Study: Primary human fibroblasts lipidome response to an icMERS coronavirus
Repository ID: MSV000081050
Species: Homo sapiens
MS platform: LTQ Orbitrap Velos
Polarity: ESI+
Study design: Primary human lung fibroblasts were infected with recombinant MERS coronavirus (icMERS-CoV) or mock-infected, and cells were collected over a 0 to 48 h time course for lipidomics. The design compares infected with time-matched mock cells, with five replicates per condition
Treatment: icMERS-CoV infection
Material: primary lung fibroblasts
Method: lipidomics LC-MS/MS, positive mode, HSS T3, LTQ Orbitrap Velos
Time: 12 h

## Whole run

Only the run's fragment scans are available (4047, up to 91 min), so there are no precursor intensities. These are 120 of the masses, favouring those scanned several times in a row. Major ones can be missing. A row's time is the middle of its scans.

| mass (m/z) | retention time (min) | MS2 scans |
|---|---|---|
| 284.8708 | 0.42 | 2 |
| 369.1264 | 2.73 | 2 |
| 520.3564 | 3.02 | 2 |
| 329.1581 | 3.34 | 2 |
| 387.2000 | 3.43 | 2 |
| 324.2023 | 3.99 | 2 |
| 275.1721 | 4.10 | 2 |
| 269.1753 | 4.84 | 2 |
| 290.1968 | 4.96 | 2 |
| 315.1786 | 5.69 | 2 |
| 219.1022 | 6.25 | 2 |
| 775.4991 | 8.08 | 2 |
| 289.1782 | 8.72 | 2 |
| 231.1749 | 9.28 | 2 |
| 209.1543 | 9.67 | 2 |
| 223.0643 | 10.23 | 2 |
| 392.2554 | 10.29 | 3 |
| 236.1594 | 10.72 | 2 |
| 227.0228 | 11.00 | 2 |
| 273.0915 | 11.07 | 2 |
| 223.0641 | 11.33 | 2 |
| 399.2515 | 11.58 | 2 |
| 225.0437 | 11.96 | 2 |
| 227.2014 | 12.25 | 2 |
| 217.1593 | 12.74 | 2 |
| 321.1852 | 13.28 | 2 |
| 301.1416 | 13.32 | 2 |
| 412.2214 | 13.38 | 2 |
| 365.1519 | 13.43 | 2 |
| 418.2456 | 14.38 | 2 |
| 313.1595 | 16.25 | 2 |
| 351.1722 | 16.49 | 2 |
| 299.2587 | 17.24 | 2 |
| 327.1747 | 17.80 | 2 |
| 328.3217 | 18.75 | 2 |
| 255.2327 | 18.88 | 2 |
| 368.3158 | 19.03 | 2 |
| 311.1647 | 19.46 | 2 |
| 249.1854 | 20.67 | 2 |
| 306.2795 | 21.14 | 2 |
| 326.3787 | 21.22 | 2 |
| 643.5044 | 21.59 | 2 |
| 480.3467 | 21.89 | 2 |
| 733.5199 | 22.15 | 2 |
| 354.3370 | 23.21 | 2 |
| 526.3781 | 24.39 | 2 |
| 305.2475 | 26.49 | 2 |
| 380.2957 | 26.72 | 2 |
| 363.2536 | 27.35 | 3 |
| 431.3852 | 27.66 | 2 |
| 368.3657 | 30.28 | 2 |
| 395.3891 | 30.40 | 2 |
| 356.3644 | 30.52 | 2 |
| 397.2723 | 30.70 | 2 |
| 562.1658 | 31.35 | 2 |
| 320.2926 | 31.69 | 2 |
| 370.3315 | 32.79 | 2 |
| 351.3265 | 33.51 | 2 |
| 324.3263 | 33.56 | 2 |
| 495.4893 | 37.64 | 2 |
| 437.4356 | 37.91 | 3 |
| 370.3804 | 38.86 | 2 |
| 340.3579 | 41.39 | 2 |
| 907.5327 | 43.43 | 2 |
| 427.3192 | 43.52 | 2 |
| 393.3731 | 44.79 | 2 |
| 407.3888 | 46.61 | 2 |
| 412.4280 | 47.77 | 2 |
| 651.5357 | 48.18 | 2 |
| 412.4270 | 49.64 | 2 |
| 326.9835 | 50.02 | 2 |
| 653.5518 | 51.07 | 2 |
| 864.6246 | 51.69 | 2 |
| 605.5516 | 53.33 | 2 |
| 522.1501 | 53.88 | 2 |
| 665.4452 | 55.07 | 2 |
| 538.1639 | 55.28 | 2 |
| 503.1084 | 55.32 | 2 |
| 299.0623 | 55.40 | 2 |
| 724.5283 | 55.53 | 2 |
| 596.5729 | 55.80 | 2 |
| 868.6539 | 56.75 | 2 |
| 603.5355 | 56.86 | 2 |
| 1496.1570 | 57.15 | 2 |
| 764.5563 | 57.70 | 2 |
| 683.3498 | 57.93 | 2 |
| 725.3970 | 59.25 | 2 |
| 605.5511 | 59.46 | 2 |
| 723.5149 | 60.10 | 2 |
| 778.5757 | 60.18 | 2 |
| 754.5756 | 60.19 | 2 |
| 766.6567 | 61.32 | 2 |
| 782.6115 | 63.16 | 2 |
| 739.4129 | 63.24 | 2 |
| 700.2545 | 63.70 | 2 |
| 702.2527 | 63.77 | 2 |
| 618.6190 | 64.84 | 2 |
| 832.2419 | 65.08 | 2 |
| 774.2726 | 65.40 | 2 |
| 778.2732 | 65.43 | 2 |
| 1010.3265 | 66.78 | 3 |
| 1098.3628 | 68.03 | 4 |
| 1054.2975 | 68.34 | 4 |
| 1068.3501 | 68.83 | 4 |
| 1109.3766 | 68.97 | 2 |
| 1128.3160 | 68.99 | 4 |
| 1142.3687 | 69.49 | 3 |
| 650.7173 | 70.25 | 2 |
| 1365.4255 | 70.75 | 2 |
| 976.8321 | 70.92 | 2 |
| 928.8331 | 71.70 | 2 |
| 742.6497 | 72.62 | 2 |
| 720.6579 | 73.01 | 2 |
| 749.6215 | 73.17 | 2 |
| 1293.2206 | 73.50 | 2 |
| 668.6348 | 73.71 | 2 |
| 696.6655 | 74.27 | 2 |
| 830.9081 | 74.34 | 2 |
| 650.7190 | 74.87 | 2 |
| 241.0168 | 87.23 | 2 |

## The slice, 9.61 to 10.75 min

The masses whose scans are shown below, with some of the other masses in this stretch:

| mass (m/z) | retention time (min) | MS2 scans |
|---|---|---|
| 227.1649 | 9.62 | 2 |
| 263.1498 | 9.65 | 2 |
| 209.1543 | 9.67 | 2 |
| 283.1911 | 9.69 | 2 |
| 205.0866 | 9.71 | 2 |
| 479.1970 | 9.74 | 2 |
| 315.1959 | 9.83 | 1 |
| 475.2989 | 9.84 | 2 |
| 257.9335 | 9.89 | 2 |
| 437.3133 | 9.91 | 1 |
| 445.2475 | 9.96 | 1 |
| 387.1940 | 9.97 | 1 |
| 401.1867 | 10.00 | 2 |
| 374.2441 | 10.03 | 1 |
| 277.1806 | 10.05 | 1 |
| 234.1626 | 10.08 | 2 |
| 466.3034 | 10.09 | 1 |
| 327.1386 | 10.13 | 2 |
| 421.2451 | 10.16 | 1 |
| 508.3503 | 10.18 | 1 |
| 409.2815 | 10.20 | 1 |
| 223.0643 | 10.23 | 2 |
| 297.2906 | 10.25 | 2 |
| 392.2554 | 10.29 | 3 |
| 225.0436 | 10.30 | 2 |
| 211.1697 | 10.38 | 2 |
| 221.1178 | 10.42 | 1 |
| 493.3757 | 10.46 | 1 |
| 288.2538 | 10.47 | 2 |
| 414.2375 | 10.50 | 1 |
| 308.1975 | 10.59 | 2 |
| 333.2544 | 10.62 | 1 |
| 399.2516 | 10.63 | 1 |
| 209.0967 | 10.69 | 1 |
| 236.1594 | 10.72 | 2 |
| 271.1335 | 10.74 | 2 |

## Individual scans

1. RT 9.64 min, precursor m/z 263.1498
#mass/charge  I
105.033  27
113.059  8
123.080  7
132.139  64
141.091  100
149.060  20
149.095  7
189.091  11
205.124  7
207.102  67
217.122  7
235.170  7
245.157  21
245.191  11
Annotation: Ion formula probably C12H23O6+. This ion alone may not settle the call.

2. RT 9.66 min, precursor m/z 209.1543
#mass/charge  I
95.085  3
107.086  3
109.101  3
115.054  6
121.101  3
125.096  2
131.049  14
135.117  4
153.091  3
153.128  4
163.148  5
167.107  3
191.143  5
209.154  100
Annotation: C13H21O2+; most likely C13H20O2 as [M+H]+. No structure assigned. Estimated probability 0.75.
Fragment ions: 209.154: C13H21O2+ (precursor); 191.143: C13H19O+ (loss of H2O); 167.107: C10H15O2+ (loss of C3H6); 163.148: C12H19+ (loss of CH2O2); 153.128: C10H17O+ (loss of C3H4O); 153.091: C9H13O2+ (loss of C4H8); 135.117: C10H15+ (loss of C3H6O2); 125.096: C8H13O+ (loss of C5H8O); 121.101: C9H13+ (loss of C4H8O2); 109.101: C8H13+; 107.086: C8H11+; 95.085: C7H11+

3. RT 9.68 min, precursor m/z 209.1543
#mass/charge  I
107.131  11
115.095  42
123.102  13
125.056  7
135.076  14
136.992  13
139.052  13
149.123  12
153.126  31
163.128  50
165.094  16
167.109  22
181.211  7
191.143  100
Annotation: C13H21O2+; most likely C13H20O2 as [M+H]+. No structure assigned. Some main peaks are unassigned, so the spectrum may be mixed.

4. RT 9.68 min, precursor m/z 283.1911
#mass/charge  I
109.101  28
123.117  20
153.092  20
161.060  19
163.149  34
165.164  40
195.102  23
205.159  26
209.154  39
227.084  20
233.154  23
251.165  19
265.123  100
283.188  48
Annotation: C16H27O4+; most likely C16H26O4 as [M+H]+. No structure assigned. Estimated probability 0.84.
Fragment ions: 283.188: C16H27O4+ (precursor); 251.165: C15H23O3+ (loss of CH4O); 233.154: C15H21O2+; 209.154: C13H21O2+ (loss of C3H6O2); 205.159: C14H21O+ (loss of C2H6O3); 195.102: C11H15O3+ (loss of C5H12O); 165.164: C12H21+; 163.149: C12H19+; 153.092: C9H13O2+; 123.117: C9H15+; 109.101: C8H13+

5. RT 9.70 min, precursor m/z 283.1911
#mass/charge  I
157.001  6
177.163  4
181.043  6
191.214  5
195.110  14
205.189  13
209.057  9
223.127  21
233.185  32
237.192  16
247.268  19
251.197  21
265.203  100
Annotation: Ion formula probably C16H27O4+. A better scan would help confirm this. Some main peaks are unassigned, so the spectrum may be mixed.

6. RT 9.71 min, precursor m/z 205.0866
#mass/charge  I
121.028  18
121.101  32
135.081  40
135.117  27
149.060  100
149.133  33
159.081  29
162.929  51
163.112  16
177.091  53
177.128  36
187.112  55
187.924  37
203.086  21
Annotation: Ion formula probably C12H13O3+.

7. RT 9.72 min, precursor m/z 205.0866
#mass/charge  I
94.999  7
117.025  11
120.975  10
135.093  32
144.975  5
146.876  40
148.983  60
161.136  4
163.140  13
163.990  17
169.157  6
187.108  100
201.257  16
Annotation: Ion formula probably C12H13O3+. A better scan would help confirm this. Some main peaks are unassigned, so the spectrum may be mixed.

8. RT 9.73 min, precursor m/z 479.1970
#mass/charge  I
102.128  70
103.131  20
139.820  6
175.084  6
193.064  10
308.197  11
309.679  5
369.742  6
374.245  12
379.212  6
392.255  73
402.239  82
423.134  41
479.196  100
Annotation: Precursor loses C4H8 to 423.134. Low-mass fragments fit 102.128 C6H16N+. No formula scored well. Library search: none.

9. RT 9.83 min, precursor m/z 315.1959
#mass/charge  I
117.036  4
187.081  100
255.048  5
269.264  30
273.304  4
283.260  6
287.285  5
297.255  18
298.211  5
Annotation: The ion is C20H27O3+. A better scan would help confirm this. Some main peaks are unassigned, so the spectrum may be mixed.

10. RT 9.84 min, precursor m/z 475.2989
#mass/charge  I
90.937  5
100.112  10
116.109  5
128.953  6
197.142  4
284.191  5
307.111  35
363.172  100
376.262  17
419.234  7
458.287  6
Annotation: Tentatively bis(2,4-ditert-butylphenyl) hydrogen phosphate, CC(C)(C)c1ccc(OP(=O)(O)Oc2ccc(C(C)(C)C)cc2C(C)(C)C)c(C(C)(C)C)c1 (C28H43O4P, [M+H]+). A better scan would help confirm this. Estimated probability 0.52.
Structure candidates for C28H43O4P [M+H]+, most likely first: bis(2,4-ditert-butylphenyl) hydrogen phosphate, CC(C)(C)c1ccc(OP(=O)(O)Oc2ccc(C(C)(C)C)cc2C(C)(C)C)c(C(C)(C)C)c1: 52%; none of these: 48%
Fragment ions: 419.234: C24H36O4P+ (loss of C4H8); 363.172: C20H28O4P+; 307.111: C16H20O4P+

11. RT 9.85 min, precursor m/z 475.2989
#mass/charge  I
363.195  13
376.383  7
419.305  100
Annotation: Ion formula probably C28H44O4P+. A better scan would help confirm this.

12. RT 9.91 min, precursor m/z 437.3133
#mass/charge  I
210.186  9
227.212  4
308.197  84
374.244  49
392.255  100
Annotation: Ion formula probably C23H41N4O4+. Estimated probability 0.54.
Fragment ions: 392.255: C21H34N3O4+ (loss of C2H7N); 374.244: C21H32N3O3+; 308.197: C16H26N3O3+; 227.212: C13H27N2O+; 210.186: C13H24NO+

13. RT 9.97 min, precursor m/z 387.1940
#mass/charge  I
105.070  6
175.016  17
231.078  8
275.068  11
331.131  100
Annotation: Precursor loses C4H8 to 331.131. Low-mass fragments fit 105.070 C8H9+. No formula scored well. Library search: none.

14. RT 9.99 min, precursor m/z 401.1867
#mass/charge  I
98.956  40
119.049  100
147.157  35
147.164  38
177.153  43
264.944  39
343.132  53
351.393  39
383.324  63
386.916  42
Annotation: Ion formula probably C25H25N2O3+.

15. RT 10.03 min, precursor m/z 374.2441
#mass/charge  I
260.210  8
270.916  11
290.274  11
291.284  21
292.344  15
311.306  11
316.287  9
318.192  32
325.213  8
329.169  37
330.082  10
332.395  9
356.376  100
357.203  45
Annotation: Ion formula probably C21H32N3O3+. This ion alone may not settle the call.

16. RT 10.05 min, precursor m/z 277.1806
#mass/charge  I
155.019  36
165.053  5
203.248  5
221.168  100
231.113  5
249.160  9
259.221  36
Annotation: The ion is C17H25O3+. A better scan would help confirm this. Some main peaks are unassigned, so the spectrum may be mixed.

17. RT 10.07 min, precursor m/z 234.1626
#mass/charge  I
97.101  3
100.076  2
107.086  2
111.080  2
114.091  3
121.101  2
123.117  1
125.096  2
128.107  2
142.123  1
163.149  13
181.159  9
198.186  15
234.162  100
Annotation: Precursor loses HCl to 198.186. Low-mass fragments fit 163.149 C12H19+, 142.123 C8H16NO+, 128.107 C7H14NO+, 114.091 C6H12NO+, 100.076 C5H10NO+, 97.101 C7H13+. No formula scored well. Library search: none.

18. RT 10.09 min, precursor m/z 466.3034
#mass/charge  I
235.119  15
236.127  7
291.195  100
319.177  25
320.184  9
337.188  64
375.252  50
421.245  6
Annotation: No formula scored well. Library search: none.

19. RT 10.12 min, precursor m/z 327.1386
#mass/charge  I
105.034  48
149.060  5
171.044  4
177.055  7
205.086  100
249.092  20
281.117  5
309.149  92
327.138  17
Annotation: The ion is C23H19O2+. A better scan would help confirm this. Some main peaks are unassigned, so the spectrum may be mixed.

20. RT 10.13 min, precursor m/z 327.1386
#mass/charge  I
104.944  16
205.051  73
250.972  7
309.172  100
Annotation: The ion is C23H19O2+. A better scan would help confirm this. Some main peaks are unassigned, so the spectrum may be mixed.

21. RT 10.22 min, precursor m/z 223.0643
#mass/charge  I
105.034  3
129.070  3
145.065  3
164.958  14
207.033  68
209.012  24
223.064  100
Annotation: Reads as siloxane background ion. Estimated probability 0.95.

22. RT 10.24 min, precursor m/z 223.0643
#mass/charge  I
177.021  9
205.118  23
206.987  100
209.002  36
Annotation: Reads as siloxane background ion. A better scan would help confirm this. Estimated probability 0.93.

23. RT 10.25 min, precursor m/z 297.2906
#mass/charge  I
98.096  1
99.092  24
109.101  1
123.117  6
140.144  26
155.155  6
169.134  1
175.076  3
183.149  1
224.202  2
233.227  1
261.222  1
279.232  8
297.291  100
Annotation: C18H37N2O+; most likely C18H36N2O as [M+H]+. No structure assigned. Estimated probability 0.86.
Structure candidates for C18H36N2O [M+H]+, most likely first: N-(2,2,6,6-tetramethylpiperidin-4-yl)nonanamide, CCCCCCCCC(=O)NC1CC(C)(C)NC(C)(C)C1: 16%; CC1(C)CC(OC2CC(C)(C)NC(C)(C)C2)CC(C)(C)N1: 14%; CC1(C)CCCC(C)(C)N1N1C(C)(C)CC(O)CC1(C)C: 10%; none of these: 60%
Fragment ions: 297.291: C18H37N2O+ (precursor); 233.227: C17H29+; 224.202: C14H26NO+ (loss of C4H11N); 183.149: C10H19N2O+; 169.134: C9H17N2O+; 155.155: C9H19N2+; 140.144: C9H18N+; 123.117: C9H15+; 109.101: C8H13+; 99.092: C5H11N2+; 98.096: C6H12N+

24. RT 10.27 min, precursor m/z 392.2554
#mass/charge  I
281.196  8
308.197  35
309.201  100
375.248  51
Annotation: The ion is C21H34N3O4+. A better scan would help confirm this. Some main peaks are unassigned, so the spectrum may be mixed.

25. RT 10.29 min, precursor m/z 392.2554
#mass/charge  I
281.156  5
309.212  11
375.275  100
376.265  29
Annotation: The ion is C21H34N3O4+. A better scan would help confirm this. Some main peaks are unassigned, so the spectrum may be mixed.

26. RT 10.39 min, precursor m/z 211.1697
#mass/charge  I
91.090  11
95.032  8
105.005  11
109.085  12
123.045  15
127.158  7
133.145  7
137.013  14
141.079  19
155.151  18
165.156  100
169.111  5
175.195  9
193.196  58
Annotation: The ion is C13H23O2+. A better scan would help confirm this. Some main peaks are unassigned, so the spectrum may be mixed.

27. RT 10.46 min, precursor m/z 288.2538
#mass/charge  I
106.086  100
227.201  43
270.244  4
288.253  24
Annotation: Tentatively Lauryl diethanolamide, CCCCCCCCCCCC(=O)N(CCO)CCO or a related isomer (C16H33NO3, [M+H]+). Estimated probability 0.67. Likely class: Fatty Acyls.
Fragment ions: 288.253: C16H34NO3+ (precursor); 270.244: C16H32NO2+ (loss of H2O); 227.201: C14H27O2+ (loss of C2H7NO); 106.086: C4H12NO2+

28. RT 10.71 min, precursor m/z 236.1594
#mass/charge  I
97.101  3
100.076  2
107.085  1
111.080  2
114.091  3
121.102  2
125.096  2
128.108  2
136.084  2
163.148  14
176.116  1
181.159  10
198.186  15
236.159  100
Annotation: Low-mass fragments fit 163.148 C12H19+, 128.108 C7H14NO+, 114.091 C6H12NO+, 100.076 C5H10NO+. No formula scored well. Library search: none.

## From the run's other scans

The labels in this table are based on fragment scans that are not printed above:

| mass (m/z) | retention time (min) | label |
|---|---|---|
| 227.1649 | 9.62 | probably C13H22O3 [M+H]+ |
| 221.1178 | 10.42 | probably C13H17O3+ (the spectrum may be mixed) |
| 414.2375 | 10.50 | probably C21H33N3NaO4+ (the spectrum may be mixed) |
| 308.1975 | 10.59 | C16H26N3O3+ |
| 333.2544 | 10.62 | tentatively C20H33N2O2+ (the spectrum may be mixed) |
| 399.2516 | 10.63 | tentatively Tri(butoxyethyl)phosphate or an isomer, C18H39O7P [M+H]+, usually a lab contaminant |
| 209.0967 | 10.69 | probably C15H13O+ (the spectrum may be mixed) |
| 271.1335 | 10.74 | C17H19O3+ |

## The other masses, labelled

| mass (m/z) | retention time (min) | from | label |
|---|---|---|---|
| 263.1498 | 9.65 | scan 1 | tentatively C12H23O6+ |
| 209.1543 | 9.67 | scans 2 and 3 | probably C13H20O2 [M+H]+ |
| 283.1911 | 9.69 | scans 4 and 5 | probably C16H26O4 [M+H]+ |
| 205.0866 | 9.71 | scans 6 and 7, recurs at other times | tentatively C12H13O3+ (perhaps background, or a peak's tail) |
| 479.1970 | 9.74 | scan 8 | unknown |
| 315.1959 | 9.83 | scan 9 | probably C20H27O3+ (the spectrum may be mixed) |
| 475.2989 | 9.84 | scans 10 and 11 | tentatively bis(2,4-ditert-butylphenyl) hydrogen phosphate, C28H43O4P [M+H]+, usually a lab contaminant |
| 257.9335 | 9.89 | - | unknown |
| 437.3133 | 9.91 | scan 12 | tentatively C23H41N4O4+ |
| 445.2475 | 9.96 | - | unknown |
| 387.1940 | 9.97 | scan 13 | unknown |
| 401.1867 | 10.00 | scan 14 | tentatively C25H25N2O3+ |
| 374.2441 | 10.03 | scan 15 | tentatively C21H32N3O3+ |
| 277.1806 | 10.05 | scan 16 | probably C17H25O3+ (the spectrum may be mixed) |
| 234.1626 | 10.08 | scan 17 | unknown |
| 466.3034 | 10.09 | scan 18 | unknown |
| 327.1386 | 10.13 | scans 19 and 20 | probably C23H19O2+ (the spectrum may be mixed) |
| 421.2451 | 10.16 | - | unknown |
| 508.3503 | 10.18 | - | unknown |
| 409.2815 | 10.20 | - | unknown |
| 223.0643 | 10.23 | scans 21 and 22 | probably a siloxane background ion |
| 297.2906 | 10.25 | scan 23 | probably C18H36N2O [M+H]+ |
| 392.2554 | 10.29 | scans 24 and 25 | probably C21H34N3O4+ (the spectrum may be mixed) |
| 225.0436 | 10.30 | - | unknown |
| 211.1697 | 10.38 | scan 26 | probably C13H23O2+ (the spectrum may be mixed) |
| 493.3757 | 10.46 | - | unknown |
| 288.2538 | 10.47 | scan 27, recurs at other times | tentatively Lauryl diethanolamide or an isomer, C16H33NO3 [M+H]+, usually a lab contaminant (perhaps background, or a peak's tail) |
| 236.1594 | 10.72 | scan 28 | unknown |